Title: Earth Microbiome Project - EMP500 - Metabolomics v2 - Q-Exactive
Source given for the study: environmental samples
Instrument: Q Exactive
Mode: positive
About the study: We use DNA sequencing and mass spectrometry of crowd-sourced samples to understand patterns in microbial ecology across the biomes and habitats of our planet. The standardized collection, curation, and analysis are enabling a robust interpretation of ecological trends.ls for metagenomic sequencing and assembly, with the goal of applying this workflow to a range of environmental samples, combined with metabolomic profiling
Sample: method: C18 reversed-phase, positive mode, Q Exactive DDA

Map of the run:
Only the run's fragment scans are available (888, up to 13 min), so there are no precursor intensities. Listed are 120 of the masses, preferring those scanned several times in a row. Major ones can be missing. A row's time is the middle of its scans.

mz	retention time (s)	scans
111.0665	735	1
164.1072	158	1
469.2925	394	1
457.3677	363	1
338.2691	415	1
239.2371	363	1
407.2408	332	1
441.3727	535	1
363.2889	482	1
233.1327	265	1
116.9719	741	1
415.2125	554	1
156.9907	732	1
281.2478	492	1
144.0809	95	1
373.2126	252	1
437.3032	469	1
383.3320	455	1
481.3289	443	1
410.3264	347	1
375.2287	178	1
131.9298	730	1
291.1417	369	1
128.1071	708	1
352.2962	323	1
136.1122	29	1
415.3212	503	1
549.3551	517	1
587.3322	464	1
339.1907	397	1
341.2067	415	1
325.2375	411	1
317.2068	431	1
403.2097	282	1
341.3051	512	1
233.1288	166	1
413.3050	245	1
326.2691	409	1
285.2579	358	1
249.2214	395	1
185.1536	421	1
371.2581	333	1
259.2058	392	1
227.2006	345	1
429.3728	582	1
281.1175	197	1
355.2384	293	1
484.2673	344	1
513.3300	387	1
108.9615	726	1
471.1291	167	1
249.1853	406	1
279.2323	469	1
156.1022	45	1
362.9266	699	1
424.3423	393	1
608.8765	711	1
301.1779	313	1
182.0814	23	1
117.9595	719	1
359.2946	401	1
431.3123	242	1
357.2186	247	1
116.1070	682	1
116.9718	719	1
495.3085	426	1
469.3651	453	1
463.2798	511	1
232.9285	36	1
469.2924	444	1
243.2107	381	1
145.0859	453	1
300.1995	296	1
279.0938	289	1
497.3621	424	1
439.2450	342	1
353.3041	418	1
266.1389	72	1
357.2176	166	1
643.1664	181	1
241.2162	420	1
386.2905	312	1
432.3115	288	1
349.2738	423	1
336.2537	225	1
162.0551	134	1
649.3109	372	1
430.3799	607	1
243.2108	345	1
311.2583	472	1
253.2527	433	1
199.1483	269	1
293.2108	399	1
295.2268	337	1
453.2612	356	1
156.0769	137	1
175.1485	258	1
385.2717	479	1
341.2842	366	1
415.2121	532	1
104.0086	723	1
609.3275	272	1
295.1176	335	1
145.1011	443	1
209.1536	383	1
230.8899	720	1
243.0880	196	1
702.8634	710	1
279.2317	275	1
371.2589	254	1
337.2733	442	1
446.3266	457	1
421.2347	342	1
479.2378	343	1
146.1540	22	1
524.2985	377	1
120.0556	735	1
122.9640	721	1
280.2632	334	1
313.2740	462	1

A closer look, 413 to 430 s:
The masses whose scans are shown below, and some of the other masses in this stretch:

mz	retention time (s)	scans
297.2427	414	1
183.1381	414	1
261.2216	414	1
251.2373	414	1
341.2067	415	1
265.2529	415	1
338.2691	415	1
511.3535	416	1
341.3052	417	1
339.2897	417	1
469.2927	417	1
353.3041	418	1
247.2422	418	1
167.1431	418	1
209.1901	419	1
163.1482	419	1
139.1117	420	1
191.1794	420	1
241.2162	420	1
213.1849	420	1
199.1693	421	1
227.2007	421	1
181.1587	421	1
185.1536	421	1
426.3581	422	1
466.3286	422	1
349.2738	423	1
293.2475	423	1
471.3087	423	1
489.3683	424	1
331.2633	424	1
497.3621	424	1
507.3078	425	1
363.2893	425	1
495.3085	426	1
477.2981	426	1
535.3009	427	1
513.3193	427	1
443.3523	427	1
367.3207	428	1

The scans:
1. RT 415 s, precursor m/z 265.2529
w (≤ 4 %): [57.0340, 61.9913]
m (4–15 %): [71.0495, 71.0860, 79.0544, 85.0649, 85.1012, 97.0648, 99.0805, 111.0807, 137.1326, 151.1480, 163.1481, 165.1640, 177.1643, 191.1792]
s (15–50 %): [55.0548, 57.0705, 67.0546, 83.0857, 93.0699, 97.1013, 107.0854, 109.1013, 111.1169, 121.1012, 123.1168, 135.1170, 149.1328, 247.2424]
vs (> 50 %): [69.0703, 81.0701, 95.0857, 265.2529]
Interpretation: FA 18:1, C18H34O2, [M+H-H2O]+ (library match). Belongs to fatty acid.
Peak formulas, by exact mass:
- 55.0548 C4H7+
- 57.0340 C3H5O+
- 57.0705 C4H9+
- 67.0546 C5H7+
- 69.0703 C5H9+
- 71.0495 C4H7O+
- 71.0860 C5H11+
- 79.0544 C6H7+
- 81.0701 C6H9+
- 83.0857 C6H11+
- 85.0649 C5H9O+
- 85.1012 C6H13+
- 93.0699 C7H9+
- 95.0857 C7H11+
- 97.0648 C6H9O+
- 97.1013 C7H13+
- 99.0805 C6H11O+
- 107.0854 C8H11+
- 109.1013 C8H13+
- 111.0807 C7H11O+
- 111.1169 C8H15+
- 121.1012 C9H13+
- 123.1168 C9H15+
- 135.1170 C10H15+
- 137.1326 C10H17+
- 149.1328 C11H17+
- 151.1480 C11H19+
- 163.1481 C12H19+
- 165.1640 C12H21+
- 177.1643 C13H21+
- 191.1792 C14H23+
- 247.2424 C18H31+
- 265.2529 C18H33O+ precursor

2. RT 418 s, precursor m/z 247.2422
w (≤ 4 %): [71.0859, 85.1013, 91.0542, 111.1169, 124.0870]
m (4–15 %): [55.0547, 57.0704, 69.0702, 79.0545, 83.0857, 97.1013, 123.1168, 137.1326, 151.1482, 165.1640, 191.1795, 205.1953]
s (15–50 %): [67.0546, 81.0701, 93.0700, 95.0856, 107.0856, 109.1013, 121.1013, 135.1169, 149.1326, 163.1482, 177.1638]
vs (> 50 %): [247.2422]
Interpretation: Comes out with scan 1, and together they fit one molecule, C18H34O2, as [M+H-H2O]+ there and [M+H-2H2O]+ here. That would make the ion C18H31+.
Peak formulas, by exact mass:
- 55.0547 C4H7+
- 57.0704 C4H9+
- 67.0546 C5H7+
- 69.0702 C5H9+
- 71.0859 C5H11+
- 79.0545 C6H7+
- 81.0701 C6H9+
- 83.0857 C6H11+
- 93.0700 C7H9+
- 95.0856 C7H11+
- 97.1013 C7H13+
- 107.0856 C8H11+
- 109.1013 C8H13+
- 111.1169 C8H15+
- 121.1013 C9H13+
- 123.1168 C9H15+
- 135.1169 C10H15+
- 137.1326 C10H17+
- 149.1326 C11H17+
- 151.1482 C11H19+
- 163.1482 C12H19+
- 165.1640 C12H21+
- 177.1638 C13H21+
- 191.1795 C14H23+
- 205.1953 C15H25+
- 247.2422 C18H31+ precursor

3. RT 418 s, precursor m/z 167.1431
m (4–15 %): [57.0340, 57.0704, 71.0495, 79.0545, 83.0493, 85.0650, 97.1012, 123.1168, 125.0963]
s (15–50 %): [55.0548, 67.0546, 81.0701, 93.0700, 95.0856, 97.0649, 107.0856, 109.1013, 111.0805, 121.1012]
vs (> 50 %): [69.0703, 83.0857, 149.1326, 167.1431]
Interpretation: Ion formula C11H19O+; adduct and structure open. (p = 1.00).
Peak formulas, by exact mass:
- 55.0548 C4H7+
- 57.0340 C3H5O+
- 57.0704 C4H9+
- 67.0546 C5H7+
- 69.0703 C5H9+
- 71.0495 C4H7O+
- 79.0545 C6H7+
- 81.0701 C6H9+
- 83.0493 C5H7O+
- 83.0857 C6H11+
- 85.0650 C5H9O+
- 93.0700 C7H9+
- 95.0856 C7H11+
- 97.0649 C6H9O+
- 97.1012 C7H13+
- 107.0856 C8H11+
- 109.1013 C8H13+
- 111.0805 C7H11O+
- 121.1012 C9H13+
- 123.1168 C9H15+
- 125.0963 C8H13O+
- 149.1326 C11H17+
- 167.1431 C11H19O+ precursor

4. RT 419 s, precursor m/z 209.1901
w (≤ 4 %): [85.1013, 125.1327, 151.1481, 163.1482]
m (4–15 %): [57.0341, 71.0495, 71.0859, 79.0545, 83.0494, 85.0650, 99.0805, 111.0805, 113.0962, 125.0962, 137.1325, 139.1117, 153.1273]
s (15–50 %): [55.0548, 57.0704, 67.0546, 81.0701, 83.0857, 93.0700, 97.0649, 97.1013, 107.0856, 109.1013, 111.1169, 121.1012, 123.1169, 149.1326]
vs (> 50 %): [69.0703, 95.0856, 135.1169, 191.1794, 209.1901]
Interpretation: Ion formula C14H25O+; adduct and structure open. (p = 1.00). Likely class: Fatty Acyls.
Peak formulas, by exact mass:
- 55.0548 C4H7+
- 57.0341 C3H5O+
- 57.0704 C4H9+
- 67.0546 C5H7+
- 69.0703 C5H9+
- 71.0495 C4H7O+
- 71.0859 C5H11+
- 79.0545 C6H7+
- 81.0701 C6H9+
- 83.0494 C5H7O+
- 83.0857 C6H11+
- 85.0650 C5H9O+
- 93.0700 C7H9+
- 95.0856 C7H11+
- 97.0649 C6H9O+
- 97.1013 C7H13+
- 99.0805 C6H11O+
- 107.0856 C8H11+
- 109.1013 C8H13+
- 111.0805 C7H11O+
- 111.1169 C8H15+
- 113.0962 C7H13O+
- 121.1012 C9H13+
- 123.1169 C9H15+
- 125.0962 C8H13O+
- 135.1169 C10H15+
- 137.1325 C10H17+
- 139.1117 C9H15O+
- 149.1326 C11H17+
- 153.1273 C10H17O+
- 191.1794 C14H23+
- 209.1901 C14H25O+ precursor

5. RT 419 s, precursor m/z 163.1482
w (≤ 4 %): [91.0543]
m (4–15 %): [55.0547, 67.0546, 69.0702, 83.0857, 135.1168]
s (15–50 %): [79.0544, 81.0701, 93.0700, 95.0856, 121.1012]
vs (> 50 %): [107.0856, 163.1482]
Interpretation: Ion formula C12H19+; adduct and structure open. Possibly formed in the source. (p = 0.99).
Peak formulas, by exact mass:
- 55.0547 C4H7+
- 67.0546 C5H7+
- 69.0702 C5H9+
- 79.0544 C6H7+
- 81.0701 C6H9+
- 83.0857 C6H11+
- 91.0543 C7H7+
- 93.0700 C7H9+
- 95.0856 C7H11+
- 107.0856 C8H11+
- 121.1012 C9H13+
- 135.1168 C10H15+
- 163.1482 C12H19+ precursor

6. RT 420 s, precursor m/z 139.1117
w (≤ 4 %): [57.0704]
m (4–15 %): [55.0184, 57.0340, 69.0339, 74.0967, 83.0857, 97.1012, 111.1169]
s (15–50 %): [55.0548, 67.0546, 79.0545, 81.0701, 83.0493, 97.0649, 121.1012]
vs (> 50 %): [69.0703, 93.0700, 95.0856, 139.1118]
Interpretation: Ion formula C9H15O+; adduct and structure open. (p = 1.00).
Peak formulas, by exact mass:
- 55.0184 C3H3O+
- 55.0548 C4H7+
- 57.0340 C3H5O+
- 67.0546 C5H7+
- 69.0339 C4H5O+
- 69.0703 C5H9+
- 79.0545 C6H7+
- 81.0701 C6H9+
- 83.0493 C5H7O+
- 83.0857 C6H11+
- 93.0700 C7H9+
- 95.0856 C7H11+
- 97.0649 C6H9O+
- 97.1012 C7H13+
- 111.1169 C8H15+
- 121.1012 C9H13+
- 139.1118 C9H15O+ precursor

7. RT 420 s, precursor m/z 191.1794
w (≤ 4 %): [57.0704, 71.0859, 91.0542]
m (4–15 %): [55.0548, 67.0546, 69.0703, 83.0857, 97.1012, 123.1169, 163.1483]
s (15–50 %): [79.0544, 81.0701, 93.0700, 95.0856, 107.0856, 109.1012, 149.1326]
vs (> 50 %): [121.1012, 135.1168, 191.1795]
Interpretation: Ion formula C14H23+; adduct and structure open. (p = 1.00).
Peak formulas, by exact mass:
- 55.0548 C4H7+
- 57.0704 C4H9+
- 67.0546 C5H7+
- 69.0703 C5H9+
- 79.0544 C6H7+
- 81.0701 C6H9+
- 83.0857 C6H11+
- 93.0700 C7H9+
- 95.0856 C7H11+
- 97.1012 C7H13+
- 107.0856 C8H11+
- 109.1012 C8H13+
- 121.1012 C9H13+
- 123.1169 C9H15+
- 135.1168 C10H15+
- 149.1326 C11H17+
- 163.1483 C12H19+
- 191.1795 C14H23+ precursor

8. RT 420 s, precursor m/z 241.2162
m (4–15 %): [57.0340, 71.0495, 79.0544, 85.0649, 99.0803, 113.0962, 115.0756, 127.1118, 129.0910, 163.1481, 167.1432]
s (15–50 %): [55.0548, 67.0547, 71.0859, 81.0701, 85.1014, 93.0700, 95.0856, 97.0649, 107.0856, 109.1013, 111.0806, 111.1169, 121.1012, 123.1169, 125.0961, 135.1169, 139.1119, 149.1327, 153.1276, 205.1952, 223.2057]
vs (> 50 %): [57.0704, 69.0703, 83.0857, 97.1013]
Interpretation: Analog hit: 16-hydroxypalmitic acid | O=C(O)CCCCCCCCCCCCCCCO | [M+H-H2O]+ | delta -14.0157 | -CH2. 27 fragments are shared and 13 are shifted. That gives C15H29O2+.
Peak formulas, by exact mass:
- 55.0548 C4H7+
- 57.0340 C3H5O+
- 57.0704 C4H9+
- 67.0547 C5H7+
- 69.0703 C5H9+
- 71.0495 C4H7O+
- 71.0859 C5H11+
- 79.0544 C6H7+
- 81.0701 C6H9+
- 83.0857 C6H11+
- 85.0649 C5H9O+
- 85.1014 C6H13+
- 93.0700 C7H9+
- 95.0856 C7H11+
- 97.0649 C6H9O+
- 97.1013 C7H13+
- 99.0803 C6H11O+
- 107.0856 C8H11+
- 109.1013 C8H13+
- 111.0806 C7H11O+
- 111.1169 C8H15+
- 115.0756 C6H11O2+
- 121.1012 C9H13+
- 123.1169 C9H15+
- 125.0961 C8H13O+
- 129.0910 C7H13O2+
- 139.1119 C9H15O+
- 153.1276 C10H17O+
- 163.1481 C12H19+
- 167.1432 C11H19O+
- 205.1952 C15H25+
- 223.2057 C15H27O+

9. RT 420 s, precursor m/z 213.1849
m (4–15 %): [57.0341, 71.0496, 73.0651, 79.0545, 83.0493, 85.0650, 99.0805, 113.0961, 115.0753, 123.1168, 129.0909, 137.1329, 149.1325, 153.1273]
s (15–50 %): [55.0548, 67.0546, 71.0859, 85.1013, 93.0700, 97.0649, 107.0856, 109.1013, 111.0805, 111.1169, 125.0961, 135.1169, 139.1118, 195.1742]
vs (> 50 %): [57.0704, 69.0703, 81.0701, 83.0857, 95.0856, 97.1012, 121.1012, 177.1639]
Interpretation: Ion formula C13H25O2+; adduct and structure open. (p = 1.00).
Peak formulas, by exact mass:
- 55.0548 C4H7+
- 57.0341 C3H5O+
- 57.0704 C4H9+
- 67.0546 C5H7+
- 69.0703 C5H9+
- 71.0496 C4H7O+
- 71.0859 C5H11+
- 73.0651 C4H9O+
- 79.0545 C6H7+
- 81.0701 C6H9+
- 83.0493 C5H7O+
- 83.0857 C6H11+
- 85.0650 C5H9O+
- 85.1013 C6H13+
- 93.0700 C7H9+
- 95.0856 C7H11+
- 97.0649 C6H9O+
- 97.1012 C7H13+
- 99.0805 C6H11O+
- 107.0856 C8H11+
- 109.1013 C8H13+
- 111.0805 C7H11O+
- 111.1169 C8H15+
- 113.0961 C7H13O+
- 115.0753 C6H11O2+
- 123.1168 C9H15+
- 125.0961 C8H13O+
- 129.0909 C7H13O2+
- 135.1169 C10H15+
- 137.1329 C10H17+
- 139.1118 C9H15O+
- 149.1325 C11H17+
- 153.1273 C10H17O+
- 177.1639 C13H21+
- 195.1742 C13H23O+
Candidates, with the chance of each:
- 4% 13-Hydroxytridecanoic acid, O=C(O)CCCCCCCCCCCCO as [M+H-H2O]+
- 4% delta-Tridecalactone, CCCCCCCCC1CCCC(=O)O1 as [M+H]+
- 3% 8-hydroxytridecanoic acid, CCCCCC(O)CCCCCCC(=O)O as [M+H-H2O]+
- 89% none of these

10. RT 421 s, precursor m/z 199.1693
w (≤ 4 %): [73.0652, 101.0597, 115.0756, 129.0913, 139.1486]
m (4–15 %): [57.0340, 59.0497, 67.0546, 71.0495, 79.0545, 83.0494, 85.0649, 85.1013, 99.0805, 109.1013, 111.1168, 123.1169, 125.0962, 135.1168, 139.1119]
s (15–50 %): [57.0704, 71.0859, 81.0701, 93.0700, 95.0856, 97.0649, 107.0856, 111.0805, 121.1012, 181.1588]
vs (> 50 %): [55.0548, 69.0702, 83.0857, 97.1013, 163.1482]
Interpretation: Ion formula C12H23O2+; adduct and structure open. (p = 1.00).
Peak formulas, by exact mass:
- 55.0548 C4H7+
- 57.0340 C3H5O+
- 57.0704 C4H9+
- 59.0497 C3H7O+
- 67.0546 C5H7+
- 69.0702 C5H9+
- 71.0495 C4H7O+
- 71.0859 C5H11+
- 79.0545 C6H7+
- 81.0701 C6H9+
- 83.0494 C5H7O+
- 83.0857 C6H11+
- 85.0649 C5H9O+
- 85.1013 C6H13+
- 93.0700 C7H9+
- 95.0856 C7H11+
- 97.0649 C6H9O+
- 97.1013 C7H13+
- 99.0805 C6H11O+
- 107.0856 C8H11+
- 109.1013 C8H13+
- 111.0805 C7H11O+
- 111.1168 C8H15+
- 121.1012 C9H13+
- 123.1169 C9H15+
- 125.0962 C8H13O+
- 135.1168 C10H15+
- 139.1119 C9H15O+
- 163.1482 C12H19+
- 181.1588 C12H21O+

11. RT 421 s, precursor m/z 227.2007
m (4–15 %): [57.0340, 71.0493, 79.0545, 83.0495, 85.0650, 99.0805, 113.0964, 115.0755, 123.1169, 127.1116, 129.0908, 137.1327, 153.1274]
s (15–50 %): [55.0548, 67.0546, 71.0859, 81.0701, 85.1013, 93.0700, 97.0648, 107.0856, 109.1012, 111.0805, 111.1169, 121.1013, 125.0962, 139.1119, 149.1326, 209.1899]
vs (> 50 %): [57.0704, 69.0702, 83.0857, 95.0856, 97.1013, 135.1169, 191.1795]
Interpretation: Ion formula C14H27O2+; adduct and structure open. (p = 1.00).
Peak formulas, by exact mass:
- 55.0548 C4H7+
- 57.0340 C3H5O+
- 57.0704 C4H9+
- 67.0546 C5H7+
- 69.0702 C5H9+
- 71.0493 C4H7O+
- 71.0859 C5H11+
- 79.0545 C6H7+
- 81.0701 C6H9+
- 83.0495 C5H7O+
- 83.0857 C6H11+
- 85.0650 C5H9O+
- 85.1013 C6H13+
- 93.0700 C7H9+
- 95.0856 C7H11+
- 97.0648 C6H9O+
- 97.1013 C7H13+
- 99.0805 C6H11O+
- 107.0856 C8H11+
- 109.1012 C8H13+
- 111.0805 C7H11O+
- 111.1169 C8H15+
- 113.0964 C7H13O+
- 115.0755 C6H11O2+
- 121.1013 C9H13+
- 123.1169 C9H15+
- 125.0962 C8H13O+
- 127.1116 C8H15O+
- 129.0908 C7H13O2+
- 137.1327 C10H17+
- 139.1119 C9H15O+
- 149.1326 C11H17+
- 153.1274 C10H17O+
- 191.1795 C14H23+
- 209.1899 C14H25O+

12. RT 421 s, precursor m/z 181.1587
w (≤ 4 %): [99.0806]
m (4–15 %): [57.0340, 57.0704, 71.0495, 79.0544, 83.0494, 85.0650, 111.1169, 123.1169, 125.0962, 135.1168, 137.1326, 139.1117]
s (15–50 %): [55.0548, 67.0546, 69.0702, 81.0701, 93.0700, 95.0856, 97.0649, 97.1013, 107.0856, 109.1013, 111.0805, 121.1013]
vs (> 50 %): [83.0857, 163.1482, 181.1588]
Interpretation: Ion formula C12H21O+; adduct and structure open. (p = 1.00).
Peak formulas, by exact mass:
- 55.0548 C4H7+
- 57.0340 C3H5O+
- 57.0704 C4H9+
- 67.0546 C5H7+
- 69.0702 C5H9+
- 71.0495 C4H7O+
- 79.0544 C6H7+
- 81.0701 C6H9+
- 83.0494 C5H7O+
- 83.0857 C6H11+
- 85.0650 C5H9O+
- 93.0700 C7H9+
- 95.0856 C7H11+
- 97.0649 C6H9O+
- 97.1013 C7H13+
- 107.0856 C8H11+
- 109.1013 C8H13+
- 111.0805 C7H11O+
- 111.1169 C8H15+
- 121.1013 C9H13+
- 123.1169 C9H15+
- 125.0962 C8H13O+
- 135.1168 C10H15+
- 137.1326 C10H17+
- 139.1117 C9H15O+
- 163.1482 C12H19+
- 181.1588 C12H21O+ precursor

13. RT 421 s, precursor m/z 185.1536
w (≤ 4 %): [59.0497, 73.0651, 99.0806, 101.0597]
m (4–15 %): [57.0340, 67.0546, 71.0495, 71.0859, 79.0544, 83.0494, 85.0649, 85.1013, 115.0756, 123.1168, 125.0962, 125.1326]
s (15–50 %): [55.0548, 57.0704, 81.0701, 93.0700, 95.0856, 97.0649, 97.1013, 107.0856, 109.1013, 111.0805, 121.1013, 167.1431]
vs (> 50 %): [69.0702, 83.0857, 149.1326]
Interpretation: [M+H]+ of C11H20O2; probably delta-Undecalactone, CCCCCCC1CCCC(=O)O1 or a near isomer. (p = 0.80).
Peak formulas, by exact mass:
- 55.0548 C4H7+
- 57.0340 C3H5O+
- 57.0704 C4H9+
- 67.0546 C5H7+
- 69.0702 C5H9+
- 71.0495 C4H7O+
- 71.0859 C5H11+
- 79.0544 C6H7+
- 81.0701 C6H9+
- 83.0494 C5H7O+
- 83.0857 C6H11+
- 85.0649 C5H9O+
- 85.1013 C6H13+
- 93.0700 C7H9+
- 95.0856 C7H11+
- 97.0649 C6H9O+
- 97.1013 C7H13+
- 107.0856 C8H11+
- 109.1013 C8H13+
- 111.0805 C7H11O+
- 115.0756 C6H11O2+
- 121.1013 C9H13+
- 123.1168 C9H15+
- 125.0962 C8H13O+
- 125.1326 C9H17+
- 149.1326 C11H17+
- 167.1431 C11H19O+
Candidates, with the chance of each:
- 25% delta-Undecalactone, CCCCCCC1CCCC(=O)O1 as [M+H]+
- 6% 11-hydroxyundecanoic acid, O=C(O)CCCCCCCCCCO as [M+H-H2O]+
- 4% CCCCCCC1(C)CCC(=O)O1 as [M+H]+
- 65% none of these

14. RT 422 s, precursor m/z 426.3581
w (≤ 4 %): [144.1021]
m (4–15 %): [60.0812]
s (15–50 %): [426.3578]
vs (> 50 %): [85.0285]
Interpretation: Ion formula C25H48NO4+; adduct and structure open. (p = 1.00). Likely class: Fatty Acyls.
Peak formulas, by exact mass:
- 60.0812 C3H10N+
- 85.0285 C4H5O2+
- 426.3578 C25H48NO4+ precursor

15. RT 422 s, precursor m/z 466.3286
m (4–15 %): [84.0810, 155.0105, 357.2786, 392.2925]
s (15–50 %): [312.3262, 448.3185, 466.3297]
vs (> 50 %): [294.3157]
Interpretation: Likely formula C23H48NO6P ([M+H]+, ion C23H49NO6P+). (p = 0.97). Likely class: Glycerophospholipids.
Peak formulas, by exact mass:
- 84.0810 C5H10N+
- 155.0105 C3H8O5P+
- 294.3157 C20H40N+
- 312.3262 C20H42NO+
- 392.2925 C20H43NO4P+
- 448.3185 C23H47NO5P+
- 466.3297 C23H49NO6P+ precursor

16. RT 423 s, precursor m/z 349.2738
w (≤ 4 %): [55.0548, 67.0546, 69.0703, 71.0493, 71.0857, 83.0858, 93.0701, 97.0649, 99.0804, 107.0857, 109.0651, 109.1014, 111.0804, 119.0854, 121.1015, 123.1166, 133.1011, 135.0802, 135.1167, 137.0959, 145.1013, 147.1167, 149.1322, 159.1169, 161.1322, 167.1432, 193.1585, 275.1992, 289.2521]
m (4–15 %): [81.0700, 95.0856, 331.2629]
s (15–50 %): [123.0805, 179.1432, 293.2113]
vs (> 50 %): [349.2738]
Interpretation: [M+H]+ of C22H36O3; a weak lead is 12,15-Epoxy-13,14-dimethyleicosa-10,12,14-trienoic acid, CCCCCc1oc(C=CCCCCCCCCC(=O)O)c(C)c1C or something close to it. (p = 0.52).
Peak formulas, by exact mass:
- 67.0546 C5H7+
- 69.0703 C5H9+
- 71.0857 C5H11+
- 81.0700 C6H9+
- 83.0858 C6H11+
- 93.0701 C7H9+
- 95.0856 C7H11+
- 107.0857 C8H11+
- 109.0651 C7H9O+
- 109.1014 C8H13+
- 111.0804 C7H11O+
- 119.0854 C9H11+
- 121.1015 C9H13+
- 123.0805 C8H11O+
- 123.1166 C9H15+
- 133.1011 C10H13+
- 135.1167 C10H15+
- 137.0959 C9H13O+
- 147.1167 C11H15+
- 149.1322 C11H17+
- 159.1169 C12H15+
- 161.1322 C12H17+
- 179.1432 C12H19O+
- 289.2521 C20H33O+
- 293.2113 C18H29O3+
- 331.2629 C22H35O2+
- 349.2738 C22H37O3+ precursor

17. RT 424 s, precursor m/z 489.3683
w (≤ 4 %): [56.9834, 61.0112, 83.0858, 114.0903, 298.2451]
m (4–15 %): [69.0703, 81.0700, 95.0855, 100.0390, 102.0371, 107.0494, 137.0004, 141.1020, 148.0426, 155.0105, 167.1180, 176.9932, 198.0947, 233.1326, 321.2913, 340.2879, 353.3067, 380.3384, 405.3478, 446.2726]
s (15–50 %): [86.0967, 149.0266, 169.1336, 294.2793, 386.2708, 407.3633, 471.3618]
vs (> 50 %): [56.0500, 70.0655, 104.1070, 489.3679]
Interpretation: Best ion formula, uncertain: C29H49N2O4+. (p = 0.79).
Peak formulas, by exact mass:
- 56.0500 C3H6N+
- 69.0703 C5H9+
- 70.0655 C4H8N+
- 81.0700 C6H9+
- 86.0967 C5H12N+
- 95.0855 C7H11+
- 100.0390 C4H6NO2+
- 104.1070 C5H14NO+
- 107.0494 C7H7O+
- 141.1020 C7H13N2O+
- 167.1180 C9H15N2O+
- 169.1336 C9H17N2O+
- 233.1326 C18H17+
- 294.2793 C19H36NO+
- 321.2913 C20H37N2O+
- 405.3478 C25H45N2O2+
- 407.3633 C25H47N2O2+
- 489.3679 C29H49N2O4+ precursor

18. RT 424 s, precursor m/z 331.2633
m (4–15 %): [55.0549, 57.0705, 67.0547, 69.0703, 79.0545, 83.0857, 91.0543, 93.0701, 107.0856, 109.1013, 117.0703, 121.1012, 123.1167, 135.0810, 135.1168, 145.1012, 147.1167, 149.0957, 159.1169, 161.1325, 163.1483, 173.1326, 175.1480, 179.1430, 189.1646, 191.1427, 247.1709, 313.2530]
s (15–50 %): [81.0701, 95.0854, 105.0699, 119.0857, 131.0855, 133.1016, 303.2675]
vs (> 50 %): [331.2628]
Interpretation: Appears at about the same time as scan 16, and the two masses fit one molecule, C22H36O3, as [M+H]+ there and [M+H-H2O]+ here. That would make the ion C22H35O2+.
Peak formulas, by exact mass:
- 55.0549 C4H7+
- 57.0705 C4H9+
- 67.0547 C5H7+
- 69.0703 C5H9+
- 79.0545 C6H7+
- 81.0701 C6H9+
- 83.0857 C6H11+
- 91.0543 C7H7+
- 93.0701 C7H9+
- 95.0854 C7H11+
- 105.0699 C8H9+
- 107.0856 C8H11+
- 109.1013 C8H13+
- 117.0703 C9H9+
- 119.0857 C9H11+
- 121.1012 C9H13+
- 123.1167 C9H15+
- 131.0855 C10H11+
- 133.1016 C10H13+
- 135.0810 C9H11O+
- 135.1168 C10H15+
- 145.1012 C11H13+
- 147.1167 C11H15+
- 149.0957 C10H13O+
- 159.1169 C12H15+
- 161.1325 C12H17+
- 163.1483 C12H19+
- 173.1326 C13H17+
- 175.1480 C13H19+
- 179.1430 C12H19O+
- 189.1646 C14H21+
- 191.1427 C13H19O+
- 303.2675 C21H35O+
- 313.2530 C22H33O+
- 331.2628 C22H35O2+ precursor

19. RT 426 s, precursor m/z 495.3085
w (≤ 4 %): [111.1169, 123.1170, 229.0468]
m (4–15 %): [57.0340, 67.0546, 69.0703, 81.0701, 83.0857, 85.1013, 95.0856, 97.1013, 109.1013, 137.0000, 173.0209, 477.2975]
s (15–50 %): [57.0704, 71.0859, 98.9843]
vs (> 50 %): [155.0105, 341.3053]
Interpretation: Ion formula C24H48O8P+; adduct and structure open. (p = 0.93). Likely class: Glycerophospholipids.
Peak formulas, by exact mass:
- 57.0340 C3H5O+
- 57.0704 C4H9+
- 67.0546 C5H7+
- 69.0703 C5H9+
- 71.0859 C5H11+
- 81.0701 C6H9+
- 83.0857 C6H11+
- 85.1013 C6H13+
- 95.0856 C7H11+
- 97.1013 C7H13+
- 98.9843 H4O4P+
- 109.1013 C8H13+
- 137.0000 C3H6O4P+
- 155.0105 C3H8O5P+
- 173.0209 C3H10O6P+
- 341.3053 C21H41O3+
- 477.2975 C24H46O7P+

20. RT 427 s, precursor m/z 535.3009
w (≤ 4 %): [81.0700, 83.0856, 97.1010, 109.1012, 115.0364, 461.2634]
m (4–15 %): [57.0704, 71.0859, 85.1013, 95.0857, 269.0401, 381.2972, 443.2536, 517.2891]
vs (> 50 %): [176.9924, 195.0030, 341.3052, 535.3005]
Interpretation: [M+Na]+ of LPG 18:0, C24H49O9P. (p = 0.91).
Peak formulas, by exact mass:
- 57.0704 C4H9+
- 71.0859 C5H11+
- 85.1013 C6H13+
- 95.0857 C7H11+
- 176.9924 C3H7NaO5P+
- 195.0030 C3H9NaO6P+
- 269.0401 C6H15NaO8P+
- 341.3052 C21H41O3+
- 381.2972 C21H42NaO4+
- 443.2536 C21H41NaO6P+
- 517.2891 C24H47NaO8P+
- 535.3005 C24H49NaO9P+ precursor

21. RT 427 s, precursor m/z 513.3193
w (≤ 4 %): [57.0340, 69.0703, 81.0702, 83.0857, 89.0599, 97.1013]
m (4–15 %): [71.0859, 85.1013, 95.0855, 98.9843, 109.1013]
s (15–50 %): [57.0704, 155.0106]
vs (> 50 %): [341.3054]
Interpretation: Comes out with scan 20, and together they fit one molecule, C24H49O9P, as [M+Na]+ there and [M+H]+ here. Probably LPG 18:0, C24H49O9P, as [M+H]+. (p = 0.71).
Peak formulas, by exact mass:
- 57.0704 C4H9+
- 71.0859 C5H11+
- 85.1013 C6H13+
- 95.0855 C7H11+
- 98.9843 H4O4P+
- 109.1013 C8H13+
- 155.0106 C3H8O5P+
- 341.3054 C21H41O3+

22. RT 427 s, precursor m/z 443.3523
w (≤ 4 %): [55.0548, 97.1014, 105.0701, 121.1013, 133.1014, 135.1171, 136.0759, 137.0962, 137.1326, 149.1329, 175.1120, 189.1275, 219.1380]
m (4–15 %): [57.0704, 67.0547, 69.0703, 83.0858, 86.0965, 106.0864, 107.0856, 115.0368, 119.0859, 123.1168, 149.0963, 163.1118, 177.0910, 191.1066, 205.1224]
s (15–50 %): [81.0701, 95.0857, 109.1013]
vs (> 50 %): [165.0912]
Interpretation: Ion formula C29H47O3+; adduct and structure open. (p = 1.00). Likely class: Prenol lipids.
Peak formulas, by exact mass:
- 57.0704 C4H9+
- 67.0547 C5H7+
- 69.0703 C5H9+
- 81.0701 C6H9+
- 83.0858 C6H11+
- 95.0857 C7H11+
- 107.0856 C8H11+
- 109.1013 C8H13+
- 119.0859 C9H11+
- 123.1168 C9H15+
- 149.0963 C10H13O+
- 163.1118 C11H15O+
- 165.0912 C10H13O2+
- 177.0910 C11H13O2+
- 191.1066 C12H15O2+
- 205.1224 C13H17O2+
Candidates, with the chance of each:
- 8% 13'-carboxy-alpha-tocopherol, Cc1c(C)c2c(c(C)c1O)CCC(C)(CCCC(C)CCCC(C)CCCC(C)C(=O)O)O2 as [M+H-H2O]+
- 3% CC(C=O)=CCCC(C)CCCC(C)CCCC1(C)CCc2c(C)c(O)c(C)c(C)c2O1 as [M+H]+ (in silico)
- 89% none of these

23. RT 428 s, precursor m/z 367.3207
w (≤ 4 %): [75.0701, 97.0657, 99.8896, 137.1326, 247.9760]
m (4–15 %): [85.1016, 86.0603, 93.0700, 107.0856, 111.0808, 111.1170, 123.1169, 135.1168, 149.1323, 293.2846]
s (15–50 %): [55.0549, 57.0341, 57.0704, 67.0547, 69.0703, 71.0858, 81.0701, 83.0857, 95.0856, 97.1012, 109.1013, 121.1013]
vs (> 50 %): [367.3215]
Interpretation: [M+H-H2O]+ of MG 20:1, C23H44O4. (p = 0.93).
Peak formulas, by exact mass:
- 55.0549 C4H7+
- 57.0341 C3H5O+
- 57.0704 C4H9+
- 67.0547 C5H7+
- 69.0703 C5H9+
- 71.0858 C5H11+
- 81.0701 C6H9+
- 83.0857 C6H11+
- 85.1016 C6H13+
- 93.0700 C7H9+
- 95.0856 C7H11+
- 97.0657 C6H9O+
- 97.1012 C7H13+
- 107.0856 C8H11+
- 109.1013 C8H13+
- 111.0808 C7H11O+
- 111.1170 C8H15+
- 121.1013 C9H13+
- 123.1169 C9H15+
- 135.1168 C10H15+
- 137.1326 C10H17+
- 149.1323 C11H17+
- 293.2846 C20H37O+
- 367.3215 C23H43O3+ precursor

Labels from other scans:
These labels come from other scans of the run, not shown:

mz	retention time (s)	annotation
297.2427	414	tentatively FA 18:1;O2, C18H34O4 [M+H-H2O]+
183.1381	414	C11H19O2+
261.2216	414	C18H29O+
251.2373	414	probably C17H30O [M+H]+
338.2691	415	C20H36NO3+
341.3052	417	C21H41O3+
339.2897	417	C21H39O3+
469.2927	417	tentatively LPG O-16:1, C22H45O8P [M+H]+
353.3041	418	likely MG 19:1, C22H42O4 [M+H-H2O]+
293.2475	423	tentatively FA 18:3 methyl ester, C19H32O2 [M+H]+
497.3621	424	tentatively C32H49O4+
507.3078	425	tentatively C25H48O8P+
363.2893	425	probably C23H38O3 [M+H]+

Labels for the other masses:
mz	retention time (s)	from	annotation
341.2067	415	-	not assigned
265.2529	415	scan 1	putatively FA 18:1, C18H34O2 [M+H-H2O]+
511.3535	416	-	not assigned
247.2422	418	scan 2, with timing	probably [M+H-2H2O]+ of the molecule that gives 265.2529 (putatively FA 18:1)
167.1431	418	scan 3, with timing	probably [M+H-H2O]+ of the molecule that gives 185.1536 (likely delta-Undecalactone or an isomer)
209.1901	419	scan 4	C14H25O+
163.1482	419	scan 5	C12H19+
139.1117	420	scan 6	C9H15O+
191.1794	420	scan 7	C14H23+
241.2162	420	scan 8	C15H29O2+
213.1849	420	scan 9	C13H25O2+
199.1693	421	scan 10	C12H23O2+
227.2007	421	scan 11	C14H27O2+
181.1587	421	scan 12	C12H21O+
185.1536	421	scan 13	likely delta-Undecalactone or an isomer, C11H20O2 [M+H]+
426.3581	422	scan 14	C25H48NO4+
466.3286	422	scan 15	probably C23H48NO6P [M+H]+
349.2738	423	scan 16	tentatively 12,15-Epoxy-13,14-dimethyleicosa-10,12,14-trienoic acid or an isomer, C22H36O3 [M+H]+
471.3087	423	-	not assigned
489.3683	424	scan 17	tentatively C29H49N2O4+
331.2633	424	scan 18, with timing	probably [M+H-H2O]+ of the molecule that gives 349.2738 (C22H36O3)
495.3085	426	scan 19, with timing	probably [M+H-H2O]+ of the molecule that gives 513.3193 (likely LPG 18:0)
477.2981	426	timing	probably [M+H-2H2O]+ of the molecule that gives 513.3193 (likely LPG 18:0)
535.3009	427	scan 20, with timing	probably [M+Na]+ of the molecule that gives 513.3193 (likely LPG 18:0)
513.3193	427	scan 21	likely LPG 18:0, C24H49O9P [M+H]+
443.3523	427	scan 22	C29H47O3+
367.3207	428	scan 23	MG 20:1, C23H44O4 [M+H-H2O]+

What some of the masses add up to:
- At 415 s, 2 masses probably come from one molecule, putatively FA 18:1 (C18H34O2): 265.2529 [M+H-H2O]+ and 247.2422 [M+H-2H2O]+.
- At 421 s, 2 masses probably come from one molecule, likely delta-Undecalactone or an isomer (C11H20O2): 185.1536 [M+H]+ and 167.1431 [M+H-H2O]+.
- At 423 s, 2 masses probably come from one molecule, tentatively 12,15-Epoxy-13,14-dimethyleicosa-10,12,14-trienoic acid or an isomer (C22H36O3): 349.2738 [M+H]+ and 331.2633 [M+H-H2O]+.
- At 427 s, 4 masses probably come from one molecule, likely LPG 18:0 (C24H49O9P): 513.3193 [M+H]+, 535.3009 [M+Na]+, 495.3085 [M+H-H2O]+ and 477.2981 [M+H-2H2O]+.